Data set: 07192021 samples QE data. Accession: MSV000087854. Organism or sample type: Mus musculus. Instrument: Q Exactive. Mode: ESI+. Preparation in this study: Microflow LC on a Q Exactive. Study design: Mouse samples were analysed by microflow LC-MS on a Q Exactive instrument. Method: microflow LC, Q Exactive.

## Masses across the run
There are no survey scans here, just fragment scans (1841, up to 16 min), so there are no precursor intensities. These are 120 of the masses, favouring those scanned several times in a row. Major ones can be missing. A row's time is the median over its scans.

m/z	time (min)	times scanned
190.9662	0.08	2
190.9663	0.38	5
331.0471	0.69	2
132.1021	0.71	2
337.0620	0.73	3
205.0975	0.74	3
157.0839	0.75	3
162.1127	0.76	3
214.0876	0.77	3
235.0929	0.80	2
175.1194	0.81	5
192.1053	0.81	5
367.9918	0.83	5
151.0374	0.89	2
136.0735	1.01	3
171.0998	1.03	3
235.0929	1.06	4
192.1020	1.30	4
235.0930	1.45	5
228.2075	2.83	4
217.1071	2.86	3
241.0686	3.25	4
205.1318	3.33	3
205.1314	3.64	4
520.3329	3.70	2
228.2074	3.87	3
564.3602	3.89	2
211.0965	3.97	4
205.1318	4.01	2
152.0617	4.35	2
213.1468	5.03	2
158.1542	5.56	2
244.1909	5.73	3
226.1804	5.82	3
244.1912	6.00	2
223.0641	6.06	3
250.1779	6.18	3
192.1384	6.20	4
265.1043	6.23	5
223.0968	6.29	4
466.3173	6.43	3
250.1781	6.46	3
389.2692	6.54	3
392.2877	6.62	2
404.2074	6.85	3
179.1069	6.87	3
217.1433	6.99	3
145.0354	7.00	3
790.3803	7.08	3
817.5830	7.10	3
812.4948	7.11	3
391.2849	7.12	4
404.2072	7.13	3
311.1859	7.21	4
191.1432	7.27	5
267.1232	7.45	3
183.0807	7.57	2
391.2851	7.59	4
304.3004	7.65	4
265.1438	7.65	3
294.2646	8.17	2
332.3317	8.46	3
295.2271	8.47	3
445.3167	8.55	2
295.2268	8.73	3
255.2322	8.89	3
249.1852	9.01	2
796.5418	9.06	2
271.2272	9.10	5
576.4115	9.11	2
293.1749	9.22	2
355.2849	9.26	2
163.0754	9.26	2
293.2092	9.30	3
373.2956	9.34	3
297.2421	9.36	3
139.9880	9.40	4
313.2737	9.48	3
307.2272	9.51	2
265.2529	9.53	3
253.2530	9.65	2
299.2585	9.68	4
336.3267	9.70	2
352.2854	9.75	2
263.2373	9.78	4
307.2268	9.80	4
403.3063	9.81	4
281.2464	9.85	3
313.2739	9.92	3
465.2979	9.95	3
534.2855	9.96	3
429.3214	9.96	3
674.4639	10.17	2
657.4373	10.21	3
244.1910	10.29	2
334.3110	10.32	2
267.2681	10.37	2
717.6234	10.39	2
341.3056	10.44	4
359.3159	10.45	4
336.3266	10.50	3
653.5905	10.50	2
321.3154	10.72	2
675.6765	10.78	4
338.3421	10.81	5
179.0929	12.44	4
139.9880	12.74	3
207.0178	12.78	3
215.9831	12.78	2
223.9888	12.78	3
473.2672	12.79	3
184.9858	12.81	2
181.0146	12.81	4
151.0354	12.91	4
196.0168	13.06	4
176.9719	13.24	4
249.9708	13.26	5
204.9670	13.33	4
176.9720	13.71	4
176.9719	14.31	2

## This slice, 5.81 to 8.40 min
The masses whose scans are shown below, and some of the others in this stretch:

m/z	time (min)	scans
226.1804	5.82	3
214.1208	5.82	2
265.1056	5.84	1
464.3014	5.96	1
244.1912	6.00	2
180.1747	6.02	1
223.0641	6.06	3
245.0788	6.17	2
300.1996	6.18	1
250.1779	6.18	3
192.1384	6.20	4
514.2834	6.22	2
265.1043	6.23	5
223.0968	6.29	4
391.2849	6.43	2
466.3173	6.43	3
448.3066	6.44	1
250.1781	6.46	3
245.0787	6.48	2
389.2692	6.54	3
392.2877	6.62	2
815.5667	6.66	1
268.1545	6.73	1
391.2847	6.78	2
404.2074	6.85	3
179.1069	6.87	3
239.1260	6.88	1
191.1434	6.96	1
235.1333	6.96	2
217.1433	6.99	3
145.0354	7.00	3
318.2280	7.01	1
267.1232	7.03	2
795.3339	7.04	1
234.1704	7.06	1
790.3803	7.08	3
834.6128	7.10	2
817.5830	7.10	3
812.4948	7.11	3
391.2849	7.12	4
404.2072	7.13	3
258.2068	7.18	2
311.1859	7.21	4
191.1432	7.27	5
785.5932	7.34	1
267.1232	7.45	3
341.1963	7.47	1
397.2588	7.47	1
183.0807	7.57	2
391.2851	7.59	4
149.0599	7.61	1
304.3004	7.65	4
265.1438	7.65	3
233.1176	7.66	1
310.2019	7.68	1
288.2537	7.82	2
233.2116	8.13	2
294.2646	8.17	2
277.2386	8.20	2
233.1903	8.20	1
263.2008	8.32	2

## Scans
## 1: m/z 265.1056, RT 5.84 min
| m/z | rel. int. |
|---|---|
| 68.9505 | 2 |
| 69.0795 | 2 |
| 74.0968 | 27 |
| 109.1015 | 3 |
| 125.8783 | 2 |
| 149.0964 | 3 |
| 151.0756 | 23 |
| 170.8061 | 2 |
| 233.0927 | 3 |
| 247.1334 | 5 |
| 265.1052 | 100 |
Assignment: Fragments with one fitting formula: 149.0964 C10H13O+, 109.1015 C8H13+, 74.0968 C4H12N+.

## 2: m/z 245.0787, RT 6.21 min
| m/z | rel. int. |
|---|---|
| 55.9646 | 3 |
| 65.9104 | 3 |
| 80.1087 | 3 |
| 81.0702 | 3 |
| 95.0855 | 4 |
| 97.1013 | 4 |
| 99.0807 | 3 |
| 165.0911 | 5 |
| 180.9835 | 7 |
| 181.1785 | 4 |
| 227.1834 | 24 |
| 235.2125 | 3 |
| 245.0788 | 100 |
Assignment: The ion is C12H14NaO4+. This ion alone may not settle the call.

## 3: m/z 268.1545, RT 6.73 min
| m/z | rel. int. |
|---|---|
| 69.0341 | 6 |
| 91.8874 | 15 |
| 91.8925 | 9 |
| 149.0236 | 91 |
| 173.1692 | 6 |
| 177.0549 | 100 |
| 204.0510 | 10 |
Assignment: Best ion formula, uncertain: C14H22NO4+. Some main peaks are unassigned, so the spectrum may be mixed.

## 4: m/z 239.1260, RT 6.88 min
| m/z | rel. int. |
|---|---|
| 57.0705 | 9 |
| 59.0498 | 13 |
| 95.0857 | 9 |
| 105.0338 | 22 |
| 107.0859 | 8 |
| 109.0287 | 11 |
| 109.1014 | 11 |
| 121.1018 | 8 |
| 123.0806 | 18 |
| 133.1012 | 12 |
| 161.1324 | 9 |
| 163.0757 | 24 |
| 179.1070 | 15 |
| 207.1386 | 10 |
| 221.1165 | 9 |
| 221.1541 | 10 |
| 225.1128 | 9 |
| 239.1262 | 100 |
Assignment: The ion is C11H20NaO4+. Likely class: Fatty Acyls. This ion alone may not settle the call.
Fragment ions: 57.0705: C4H9+ | 59.0498: C3H7O+ | 95.0857: C7H11+ | 105.0338: C7H5O+ | 107.0859: C8H11+ | 109.0287: C6H5O2+ | 109.1014: C8H13+ | 121.1018: C9H13+ | 123.0806: C8H11O+ | 133.1012: C10H13+ | 179.1070: C11H15O2+ | 239.1262: C11H20NaO4+ (precursor)

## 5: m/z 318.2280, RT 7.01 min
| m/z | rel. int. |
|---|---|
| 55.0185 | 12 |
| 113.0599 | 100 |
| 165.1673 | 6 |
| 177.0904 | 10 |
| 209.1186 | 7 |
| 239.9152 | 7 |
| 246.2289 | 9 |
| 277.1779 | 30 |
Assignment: Fragments with one fitting formula: 113.0599 C6H9O2+, 55.0185 C3H3O+. Formula candidates: C16H32NO5+, score 0.49.

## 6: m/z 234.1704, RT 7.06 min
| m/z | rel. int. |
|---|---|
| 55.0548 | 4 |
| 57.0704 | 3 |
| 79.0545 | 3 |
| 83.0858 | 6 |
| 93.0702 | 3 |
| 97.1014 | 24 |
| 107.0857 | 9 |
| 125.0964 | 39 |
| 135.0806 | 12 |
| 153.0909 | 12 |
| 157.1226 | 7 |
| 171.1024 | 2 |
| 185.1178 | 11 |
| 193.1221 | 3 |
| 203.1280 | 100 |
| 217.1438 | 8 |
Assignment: [M+NH4]+ of C11H20O4; best candidate, uncertain: Dimethyl azelate, COC(=O)CCCCCCCC(=O)OC. Likely class: Fatty Acyls.
Possible structures for C11H20O4 [M+NH4]+ (probability): 0.52 Dimethyl azelate, COC(=O)CCCCCCCC(=O)OC | 0.06 10-Methoxy-10-oxodecanoic acid, COC(=O)CCCCCCCCC(=O)O | 0.42 something else
Fragment ions: 83.0858: C6H11+ | 97.1014: C7H13+ | 107.0857: C8H11+ | 125.0964: C8H13O+ | 135.0806: C9H11O+ | 153.0909: C9H13O2+ | 157.1226: C9H17O2+ | 185.1178: C10H17O3+ | 203.1280: C10H19O4+ | 217.1438: C11H21O4+

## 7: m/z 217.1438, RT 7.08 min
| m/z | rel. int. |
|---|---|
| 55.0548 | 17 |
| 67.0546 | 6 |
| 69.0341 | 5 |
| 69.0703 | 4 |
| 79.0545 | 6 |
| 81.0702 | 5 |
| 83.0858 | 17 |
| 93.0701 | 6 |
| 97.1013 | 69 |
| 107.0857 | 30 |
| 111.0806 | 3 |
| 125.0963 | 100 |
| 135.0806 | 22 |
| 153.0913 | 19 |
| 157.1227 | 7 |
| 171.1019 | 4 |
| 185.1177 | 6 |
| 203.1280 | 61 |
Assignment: Elutes with scan 6, and the two masses fit one molecule, C11H20O4, as [M+NH4]+ there and [M+H]+ here. [M+H]+ of C11H20O4, probably Dimethyl azelate, COC(=O)CCCCCCCC(=O)OC.
Possible structures for C11H20O4 [M+H]+ (probability): 0.71 Dimethyl azelate, COC(=O)CCCCCCCC(=O)OC | 0.04 10-Methoxy-10-oxodecanoic acid, COC(=O)CCCCCCCCC(=O)O | 0.25 something else
Fragment ions: 55.0548: C4H7+ | 67.0546: C5H7+ | 69.0341: C4H5O+ | 79.0545: C6H7+ | 81.0702: C6H9+ | 83.0858: C6H11+ | 93.0701: C7H9+ | 97.1013: C7H13+ | 107.0857: C8H11+ | 125.0963: C8H13O+ | 135.0806: C9H11O+ | 153.0913: C9H13O2+ | 157.1227: C9H17O2+ from *CCCCCCCC(=O)OC | 171.1019: C9H15O3+ | 185.1177: C10H17O3+ | 203.1280: C10H19O4+

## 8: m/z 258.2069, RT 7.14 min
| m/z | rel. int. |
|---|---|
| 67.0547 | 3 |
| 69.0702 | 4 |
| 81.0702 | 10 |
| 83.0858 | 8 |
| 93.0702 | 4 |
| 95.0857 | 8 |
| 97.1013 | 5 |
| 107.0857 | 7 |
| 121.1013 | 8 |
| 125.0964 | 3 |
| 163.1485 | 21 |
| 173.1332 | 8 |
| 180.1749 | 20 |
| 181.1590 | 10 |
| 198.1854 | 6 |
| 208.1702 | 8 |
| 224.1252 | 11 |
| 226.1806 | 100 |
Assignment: Likely formula C14H27NO3 ([M+H]+, ion C14H28NO3+).
Possible structures for C14H27NO3 [M+H]+ (probability): 0.09 COC(=O)CCCCCCCCCCCC(N)=O (in silico) | 0.03 14-amino-14-oxotetradecanoic acid, NC(=O)CCCCCCCCCCCCC(=O)O (in silico) | 0.88 something else
Fragment ions: 81.0702: C6H9+ | 83.0858: C6H11+ | 95.0857: C7H11+ | 97.1013: C7H13+ | 107.0857: C8H11+ | 121.1013: C9H13+ | 163.1485: C12H19+ | 173.1332: C13H17+ | 180.1749: C12H22N+ | 181.1590: C12H21O+ | 198.1854: C12H24NO+ | 208.1702: C13H22NO+ | 226.1806: C13H24NO2+

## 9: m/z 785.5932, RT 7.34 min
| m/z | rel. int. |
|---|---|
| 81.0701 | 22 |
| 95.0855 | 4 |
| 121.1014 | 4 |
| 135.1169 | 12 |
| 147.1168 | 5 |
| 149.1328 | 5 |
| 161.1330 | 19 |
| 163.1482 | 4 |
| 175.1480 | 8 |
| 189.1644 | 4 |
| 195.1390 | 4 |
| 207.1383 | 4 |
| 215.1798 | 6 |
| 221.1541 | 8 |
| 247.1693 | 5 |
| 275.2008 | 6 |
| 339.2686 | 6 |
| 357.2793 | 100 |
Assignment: The ion is C48H81O8+.
Fragment ions: 81.0701: C6H9+ | 121.1014: C9H13+ | 135.1169: C10H15+ | 147.1168: C11H15+ | 149.1328: C11H17+ | 161.1330: C12H17+ | 163.1482: C12H19+ | 175.1480: C13H19+ | 215.1798: C16H23+ | 221.1541: C14H21O2+ | 247.1693: C16H23O2+ | 275.2008: C18H27O2+ | 339.2686: C24H35O+ | 357.2793: C24H37O2+

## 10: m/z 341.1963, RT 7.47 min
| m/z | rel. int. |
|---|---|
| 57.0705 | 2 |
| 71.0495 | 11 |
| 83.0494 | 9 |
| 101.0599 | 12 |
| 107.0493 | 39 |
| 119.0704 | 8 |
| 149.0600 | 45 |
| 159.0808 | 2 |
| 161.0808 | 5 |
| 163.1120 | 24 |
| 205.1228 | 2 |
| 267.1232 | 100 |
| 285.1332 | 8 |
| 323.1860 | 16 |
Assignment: The ion is C18H29O6+.
Fragment ions: 71.0495: C4H7O+ | 83.0494: C5H7O+ | 101.0599: C5H9O2+ | 107.0493: C7H7O+ | 119.0704: C5H11O3+ | 149.0600: C9H9O2+ | 161.0808: C7H13O4+ | 163.1120: C11H15O+ | 267.1232: C14H19O5+ | 285.1332: C14H21O6+ | 323.1860: C18H27O5+

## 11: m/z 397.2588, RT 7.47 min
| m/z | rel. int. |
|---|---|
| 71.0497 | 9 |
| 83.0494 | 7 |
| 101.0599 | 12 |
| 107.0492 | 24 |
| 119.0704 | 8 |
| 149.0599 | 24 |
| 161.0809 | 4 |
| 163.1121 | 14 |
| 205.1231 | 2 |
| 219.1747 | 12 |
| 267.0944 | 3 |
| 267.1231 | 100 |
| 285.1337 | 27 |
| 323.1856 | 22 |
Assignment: The ion is C22H37O6+. Likely class: Fatty Acyls.
Fragment ions: 71.0497: C4H7O+ | 83.0494: C5H7O+ | 101.0599: C5H9O2+ | 107.0492: C7H7O+ | 119.0704: C5H11O3+ | 149.0599: C9H9O2+ | 161.0809: C7H13O4+ | 163.1121: C11H15O+ | 219.1747: C15H23O+ | 267.1231: C14H19O5+ | 285.1337: C14H21O6+ | 323.1856: C18H27O5+

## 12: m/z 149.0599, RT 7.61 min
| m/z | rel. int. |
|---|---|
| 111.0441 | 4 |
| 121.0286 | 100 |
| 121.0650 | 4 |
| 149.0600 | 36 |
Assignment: The ion is C9H9O2+. Possibly formed in the source.
Fragment ions: 111.0441: C6H7O2+ | 121.0286: C7H5O2+ | 149.0600: C9H9O2+ (precursor)

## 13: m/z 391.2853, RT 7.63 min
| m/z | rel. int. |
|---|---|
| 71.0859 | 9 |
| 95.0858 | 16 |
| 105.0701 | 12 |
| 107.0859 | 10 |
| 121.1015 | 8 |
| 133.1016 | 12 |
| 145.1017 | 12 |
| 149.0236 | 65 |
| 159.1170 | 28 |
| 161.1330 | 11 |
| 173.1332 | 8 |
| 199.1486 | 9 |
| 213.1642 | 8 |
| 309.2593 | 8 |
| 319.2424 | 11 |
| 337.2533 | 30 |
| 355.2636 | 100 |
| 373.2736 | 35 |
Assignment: The ion is C24H39O4+.
Fragment ions: 71.0859: C5H11+ | 95.0858: C7H11+ | 105.0701: C8H9+ | 107.0859: C8H11+ | 121.1015: C9H13+ | 133.1016: C10H13+ | 145.1017: C11H13+ | 149.0236: C8H5O3+ | 159.1170: C12H15+ | 161.1330: C12H17+ | 173.1332: C13H17+ | 199.1486: C15H19+ | 213.1642: C16H21+ | 309.2593: C23H33+ | 319.2424: C24H31+ | 337.2533: C24H33O+ | 355.2636: C24H35O2+ | 373.2736: C24H37O3+

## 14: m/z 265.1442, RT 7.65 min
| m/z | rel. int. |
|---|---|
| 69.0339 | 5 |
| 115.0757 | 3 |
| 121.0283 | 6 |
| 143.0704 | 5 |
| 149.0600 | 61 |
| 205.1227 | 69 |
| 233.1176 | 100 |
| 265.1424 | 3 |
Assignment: Likely formula C15H20O4 ([M+H]+, ion C15H21O4+).
Possible structures for C15H20O4 [M+H]+ (probability): 0.44 methyl 6-(4-ethoxyphenyl)-6-oxohexanoate, CCOc1ccc(C(=O)CCCCC(=O)OC)cc1 | 0.56 something else
Fragment ions: 69.0339: C4H5O+ | 121.0283: C7H5O2+ | 143.0704: C7H11O3+ | 149.0600: C9H9O2+ | 205.1227: C13H17O2+ | 233.1176: C14H17O3+ | 265.1424: C15H21O4+ (precursor)

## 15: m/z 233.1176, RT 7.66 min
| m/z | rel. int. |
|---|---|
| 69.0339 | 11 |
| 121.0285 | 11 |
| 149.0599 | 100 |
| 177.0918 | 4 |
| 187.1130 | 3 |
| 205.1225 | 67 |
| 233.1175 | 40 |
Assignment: The ion is C14H17O3+.
Fragment ions: 69.0339: C4H5O+ | 121.0285: C7H5O2+ | 149.0599: C9H9O2+ | 205.1225: C13H17O2+ | 233.1175: C14H17O3+ (precursor)

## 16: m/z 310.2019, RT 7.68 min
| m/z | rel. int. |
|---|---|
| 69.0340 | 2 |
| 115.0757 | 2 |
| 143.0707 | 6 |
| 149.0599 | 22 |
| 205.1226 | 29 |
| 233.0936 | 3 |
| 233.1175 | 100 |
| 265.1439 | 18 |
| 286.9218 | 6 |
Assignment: The ion is C17H28NO4+.
Fragment ions: 143.0707: C7H11O3+ | 149.0599: C9H9O2+ | 205.1226: C13H17O2+ | 233.1175: C14H17O3+ | 265.1439: C15H21O4+

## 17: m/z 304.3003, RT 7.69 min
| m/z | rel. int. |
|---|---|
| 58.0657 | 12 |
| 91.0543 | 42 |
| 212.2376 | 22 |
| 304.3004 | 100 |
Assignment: Benzododecinium, CCCCCCCCCCCC[N+](C)(C)Cc1ccccc1 or a close isomer (C21H38N, [M]+). Likely class: Benzene and substituted derivatives.
Fragment ions: 58.0657: C3H8N+ | 91.0543: C7H7+ | 212.2376: C14H30N+ | 304.3004: C21H38N+ (precursor)

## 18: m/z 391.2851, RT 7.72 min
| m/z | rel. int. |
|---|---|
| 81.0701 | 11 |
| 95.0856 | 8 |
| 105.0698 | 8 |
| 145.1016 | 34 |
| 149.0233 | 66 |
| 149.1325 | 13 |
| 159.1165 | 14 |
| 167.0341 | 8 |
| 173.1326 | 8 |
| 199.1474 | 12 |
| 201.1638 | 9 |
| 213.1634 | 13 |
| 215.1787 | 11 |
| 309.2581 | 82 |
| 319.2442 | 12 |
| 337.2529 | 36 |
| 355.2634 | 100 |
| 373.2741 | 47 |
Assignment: Putatively 12-Ketolithocholic acid (C24H38O4, [M+H]+): CC(CCC(=O)O)C1CCC2C3CCC4CC(O)CCC4(C)C3CC(=O)C12C.
Fragment ions: 81.0701: C6H9+ | 95.0856: C7H11+ | 105.0698: C8H9+ | 145.1016: C11H13+ | 149.0233: C8H5O3+ | 149.1325: C11H17+ | 159.1165: C12H15+ | 167.0341: C8H7O4+ | 173.1326: C13H17+ | 201.1638: C15H21+ | 213.1634: C16H21+ | 309.2581: C23H33+ | 337.2529: C24H33O+ | 355.2634: C24H35O2+ | 373.2741: C24H37O3+

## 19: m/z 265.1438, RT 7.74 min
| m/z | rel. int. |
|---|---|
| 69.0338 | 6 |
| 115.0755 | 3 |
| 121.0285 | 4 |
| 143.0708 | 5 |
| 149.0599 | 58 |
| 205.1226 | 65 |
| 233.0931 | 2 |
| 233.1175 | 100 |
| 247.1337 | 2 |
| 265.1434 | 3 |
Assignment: The ion is C15H21O4+.
Fragment ions: 69.0338: C4H5O+ | 121.0285: C7H5O2+ | 143.0708: C7H11O3+ | 149.0599: C9H9O2+ | 205.1226: C13H17O2+ | 233.1175: C14H17O3+ | 265.1434: C15H21O4+ (precursor)

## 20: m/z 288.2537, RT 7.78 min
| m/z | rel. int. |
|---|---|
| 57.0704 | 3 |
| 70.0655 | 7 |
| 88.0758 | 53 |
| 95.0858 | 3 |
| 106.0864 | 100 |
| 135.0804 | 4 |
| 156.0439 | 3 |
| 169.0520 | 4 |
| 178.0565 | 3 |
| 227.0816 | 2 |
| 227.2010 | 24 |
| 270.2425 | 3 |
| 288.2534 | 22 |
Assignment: Neutral formula C16H33NO3 ([M+H]+); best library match Lauryl diethanolamide, SMILES CCCCCCCCCCCC(=O)N(CCO)CCO. Branching and double-bond position are not determined by this spectrum.
Fragment ions: 57.0704: C4H9+ | 70.0655: C4H8N+ | 88.0758: C4H10NO+ | 95.0858: C7H11+ | 106.0864: C4H12NO2+ | 227.2010: C14H27O2+ | 270.2425: C16H32NO2+ | 288.2534: C16H34NO3+ (precursor)

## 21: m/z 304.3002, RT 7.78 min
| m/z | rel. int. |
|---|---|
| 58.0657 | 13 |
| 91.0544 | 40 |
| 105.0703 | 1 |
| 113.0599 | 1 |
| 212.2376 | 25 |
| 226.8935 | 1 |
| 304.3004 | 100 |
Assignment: The ion is C21H38N+.
Fragment ions: 58.0657: C3H8N+ | 91.0544: C7H7+ | 212.2376: C14H30N+ | 304.3004: C21H38N+ (precursor)

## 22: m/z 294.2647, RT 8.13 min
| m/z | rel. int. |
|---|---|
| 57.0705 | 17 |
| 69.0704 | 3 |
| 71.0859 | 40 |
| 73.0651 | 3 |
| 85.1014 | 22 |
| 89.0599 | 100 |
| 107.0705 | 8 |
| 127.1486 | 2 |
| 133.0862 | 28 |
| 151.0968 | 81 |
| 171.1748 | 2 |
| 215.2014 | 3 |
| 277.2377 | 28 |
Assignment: Likely formula C15H32O4 ([M+NH4]+, ion C15H36NO4+).
Possible structures for C15H32O4 [M+NH4]+ (probability): 0.45 2-[2-(2-nonoxyethoxy)ethoxy]ethanol, CCCCCCCCCOCCOCCOCCO | 0.04 2-[2-[2-(7-methyloctoxy)ethoxy]ethoxy]ethanol, CC(C)CCCCCCOCCOCCOCCO | 0.51 something else
Fragment ions: 57.0705: C4H9+ | 71.0859: C5H11+ | 85.1014: C6H13+ | 107.0705: C4H11O3+ | 151.0968: C6H15O4+ | 277.2377: C15H33O4+

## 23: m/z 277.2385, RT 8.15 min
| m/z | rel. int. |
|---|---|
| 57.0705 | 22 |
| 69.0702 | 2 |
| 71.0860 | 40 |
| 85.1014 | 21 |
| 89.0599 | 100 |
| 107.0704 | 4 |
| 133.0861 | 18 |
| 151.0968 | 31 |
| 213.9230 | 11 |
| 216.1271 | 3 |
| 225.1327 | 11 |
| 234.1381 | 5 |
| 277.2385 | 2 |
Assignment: Comes out with scan 22, and the two masses fit one molecule, C15H32O4, as [M+NH4]+ there and [M+H]+ here. [M+H]+ of C15H32O4; best candidate, uncertain: 2-[2-(2-nonoxyethoxy)ethoxy]ethanol, CCCCCCCCCOCCOCCOCCO.
Possible structures for C15H32O4 [M+H]+ (probability): 0.63 2-[2-(2-nonoxyethoxy)ethoxy]ethanol, CCCCCCCCCOCCOCCOCCO | 0.37 something else
Fragment ions: 57.0705: C4H9+ | 71.0860: C5H11+ | 85.1014: C6H13+ | 151.0968: C6H15O4+ | 277.2385: C15H33O4+ (precursor)

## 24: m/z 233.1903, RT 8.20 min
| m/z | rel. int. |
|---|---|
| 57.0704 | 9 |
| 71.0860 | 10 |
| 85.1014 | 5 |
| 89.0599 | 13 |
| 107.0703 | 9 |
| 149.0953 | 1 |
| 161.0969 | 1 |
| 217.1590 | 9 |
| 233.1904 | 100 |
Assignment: Best ion formula, uncertain: C16H25O+.
Possible structures for C16H24O [M+H]+ (probability): 0.10 1-(3,5-ditert-butylphenyl)ethanone, CC(=O)c1cc(C(C)(C)C)cc(C(C)(C)C)c1 | 0.90 something else
Fragment ions: 57.0704: C4H9+ | 71.0860: C5H11+ | 85.1014: C6H13+ | 161.0969: C11H13O+ | 217.1590: C15H21O+ | 233.1904: C16H25O+ (precursor)

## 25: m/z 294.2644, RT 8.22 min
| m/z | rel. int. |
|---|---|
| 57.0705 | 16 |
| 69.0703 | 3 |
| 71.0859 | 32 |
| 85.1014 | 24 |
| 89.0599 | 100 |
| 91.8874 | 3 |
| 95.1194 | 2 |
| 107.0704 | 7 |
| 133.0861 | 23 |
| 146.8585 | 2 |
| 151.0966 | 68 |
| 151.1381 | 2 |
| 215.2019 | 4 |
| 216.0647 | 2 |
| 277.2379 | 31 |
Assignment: Appears at about the same time as scan 23, and together they fit one molecule, C15H32O4, as [M+H]+ there and [M+NH4]+ here. The ion is then C15H36NO4+.
Possible structures for C15H32O4 [M+NH4]+ (probability): 0.49 2-[2-(2-nonoxyethoxy)ethoxy]ethanol, CCCCCCCCCOCCOCCOCCO | 0.04 2-[2-[2-(7-methyloctoxy)ethoxy]ethoxy]ethanol, CC(C)CCCCCCOCCOCCOCCO | 0.04 2-[2-[2-(6-methyloctoxy)ethoxy]ethoxy]ethanol, CCC(C)CCCCCOCCOCCOCCO | 0.43 something else
Fragment ions: 57.0705: C4H9+ | 71.0859: C5H11+ | 85.1014: C6H13+ | 107.0704: C4H11O3+ | 151.0966: C6H15O4+ | 277.2379: C15H33O4+

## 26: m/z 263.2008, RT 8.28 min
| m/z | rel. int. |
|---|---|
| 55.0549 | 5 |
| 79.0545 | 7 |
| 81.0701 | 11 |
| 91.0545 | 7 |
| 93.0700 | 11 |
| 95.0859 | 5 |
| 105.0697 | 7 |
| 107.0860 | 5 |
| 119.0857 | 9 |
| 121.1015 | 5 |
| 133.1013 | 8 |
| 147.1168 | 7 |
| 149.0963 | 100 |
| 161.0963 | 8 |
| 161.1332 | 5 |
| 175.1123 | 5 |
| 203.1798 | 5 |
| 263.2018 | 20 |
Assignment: The ion is C17H27O2+.
Fragment ions: 55.0549: C4H7+ | 79.0545: C6H7+ | 81.0701: C6H9+ | 91.0545: C7H7+ | 93.0700: C7H9+ | 95.0859: C7H11+ | 105.0697: C8H9+ | 107.0860: C8H11+ | 119.0857: C9H11+ | 121.1015: C9H13+ | 133.1013: C10H13+ | 147.1168: C11H15+ | 149.0963: C10H13O+ | 161.0963: C11H13O+ | 161.1332: C12H17+ | 175.1123: C12H15O+ | 203.1798: C15H23+ | 263.2018: C17H27O2+ (precursor)

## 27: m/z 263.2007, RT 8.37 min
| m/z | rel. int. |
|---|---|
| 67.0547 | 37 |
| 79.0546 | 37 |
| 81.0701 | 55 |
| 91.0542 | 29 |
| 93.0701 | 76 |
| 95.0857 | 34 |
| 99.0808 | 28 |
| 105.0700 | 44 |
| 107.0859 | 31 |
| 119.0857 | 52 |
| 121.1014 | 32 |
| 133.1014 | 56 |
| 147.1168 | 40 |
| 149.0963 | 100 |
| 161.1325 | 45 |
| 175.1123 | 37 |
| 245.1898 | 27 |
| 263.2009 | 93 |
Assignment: The ion is C17H27O2+.
Fragment ions: 67.0547: C5H7+ | 79.0546: C6H7+ | 81.0701: C6H9+ | 91.0542: C7H7+ | 93.0701: C7H9+ | 95.0857: C7H11+ | 99.0808: C6H11O+ | 105.0700: C8H9+ | 107.0859: C8H11+ | 119.0857: C9H11+ | 121.1014: C9H13+ | 133.1014: C10H13+ | 147.1168: C11H15+ | 149.0963: C10H13O+ | 161.1325: C12H17+ | 175.1123: C12H15O+ | 245.1898: C17H25O+ | 263.2009: C17H27O2+ (precursor)

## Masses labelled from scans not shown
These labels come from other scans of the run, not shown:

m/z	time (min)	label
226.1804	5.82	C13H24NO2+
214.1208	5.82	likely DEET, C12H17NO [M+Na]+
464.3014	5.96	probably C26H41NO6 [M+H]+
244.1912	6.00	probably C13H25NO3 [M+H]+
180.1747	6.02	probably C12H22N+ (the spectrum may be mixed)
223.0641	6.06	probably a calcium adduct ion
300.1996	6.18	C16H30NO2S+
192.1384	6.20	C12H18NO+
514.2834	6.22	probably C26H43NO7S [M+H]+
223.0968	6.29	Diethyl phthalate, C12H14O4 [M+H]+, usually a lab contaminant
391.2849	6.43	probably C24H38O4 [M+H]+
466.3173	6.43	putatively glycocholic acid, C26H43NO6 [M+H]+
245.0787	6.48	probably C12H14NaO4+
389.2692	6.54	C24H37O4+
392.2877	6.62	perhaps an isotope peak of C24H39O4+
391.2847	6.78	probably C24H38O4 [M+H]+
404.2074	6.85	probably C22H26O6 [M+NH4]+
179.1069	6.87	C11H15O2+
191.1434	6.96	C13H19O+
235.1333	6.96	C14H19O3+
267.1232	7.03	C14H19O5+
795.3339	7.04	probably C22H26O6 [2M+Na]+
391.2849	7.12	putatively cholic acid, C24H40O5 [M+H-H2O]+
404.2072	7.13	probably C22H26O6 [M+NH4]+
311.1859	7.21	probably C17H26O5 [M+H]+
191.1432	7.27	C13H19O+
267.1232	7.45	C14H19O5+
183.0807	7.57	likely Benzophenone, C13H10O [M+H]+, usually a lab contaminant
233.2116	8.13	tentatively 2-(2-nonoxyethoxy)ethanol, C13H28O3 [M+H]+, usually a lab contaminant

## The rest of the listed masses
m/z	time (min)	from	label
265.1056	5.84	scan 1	unknown
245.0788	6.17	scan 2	probably C12H14NaO4+
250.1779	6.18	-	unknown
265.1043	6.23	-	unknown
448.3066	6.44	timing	probably [M+H-H2O]+ of the molecule that gives 466.3173 (putatively glycocholic acid)
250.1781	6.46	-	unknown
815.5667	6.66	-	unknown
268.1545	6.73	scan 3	tentatively C14H22NO4+ (the spectrum may be mixed)
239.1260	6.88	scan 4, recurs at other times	probably C11H20NaO4+ (perhaps background, or a peak's tail)
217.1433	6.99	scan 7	likely Dimethyl azelate, C11H20O4 [M+H]+
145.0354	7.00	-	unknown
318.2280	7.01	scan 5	unknown
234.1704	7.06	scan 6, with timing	probably [M+NH4]+ of the molecule that gives 217.1433 (likely Dimethyl azelate)
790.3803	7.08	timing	probably [2M+NH4]+ of the molecule that gives 404.2072 (C22H26O6)
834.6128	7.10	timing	probably [2M+NH4]+ of the molecule that gives 391.2849 (putatively cholic acid)
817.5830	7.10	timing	probably [2M+H]+ of the molecule that gives 391.2849 (putatively cholic acid)
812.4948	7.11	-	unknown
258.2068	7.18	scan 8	probably C14H27NO3 [M+H]+
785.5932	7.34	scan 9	C48H81O8+
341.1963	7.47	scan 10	C18H29O6+
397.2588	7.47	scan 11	C22H37O6+
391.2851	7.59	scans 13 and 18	putatively 12-Ketolithocholic acid, C24H38O4 [M+H]+
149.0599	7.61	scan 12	C9H9O2+
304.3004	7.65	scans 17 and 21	Benzododecinium or an isomer, C21H38N [M]+, usually a lab contaminant
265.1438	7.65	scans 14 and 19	probably C15H20O4 [M+H]+
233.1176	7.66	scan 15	C14H17O3+
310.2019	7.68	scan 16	C17H28NO4+
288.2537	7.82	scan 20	putatively Lauryl diethanolamide or an isomer, C16H33NO3 [M+H]+, usually a lab contaminant
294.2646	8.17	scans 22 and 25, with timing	probably [M+NH4]+ of the molecule that gives 277.2386 (tentatively 2-[2-(2-nonoxyethoxy)ethoxy]ethanol), usually a lab contaminant
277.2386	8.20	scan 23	tentatively 2-[2-(2-nonoxyethoxy)ethoxy]ethanol, C15H32O4 [M+H]+, usually a lab contaminant
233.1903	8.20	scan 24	tentatively C16H25O+
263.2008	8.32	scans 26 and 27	C17H27O2+

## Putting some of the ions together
- At 6.43 min, 2 masses probably come from one molecule, putatively glycocholic acid (C26H43NO6): 466.3173 [M+H]+ and 448.3066 [M+H-H2O]+.
- At 6.99 min, 2 masses probably come from one molecule, likely Dimethyl azelate (C11H20O4): 217.1433 [M+H]+ and 234.1704 [M+NH4]+.
- At 7.12 min, 3 masses probably come from one molecule, putatively cholic acid (C24H40O5): 391.2849 [M+H-H2O]+, 817.5830 [2M+H]+ and 834.6128 [2M+NH4]+.
- At 7.13 min, 2 masses probably come from one molecule, C22H26O6: 404.2072 [M+NH4]+ and 790.3803 [2M+NH4]+.
- At 8.20 min, 2 masses probably come from one molecule, tentatively 2-[2-(2-nonoxyethoxy)ethoxy]ethanol (C15H32O4), usually a lab contaminant: 277.2386 [M+H]+ and 294.2646 [M+NH4]+.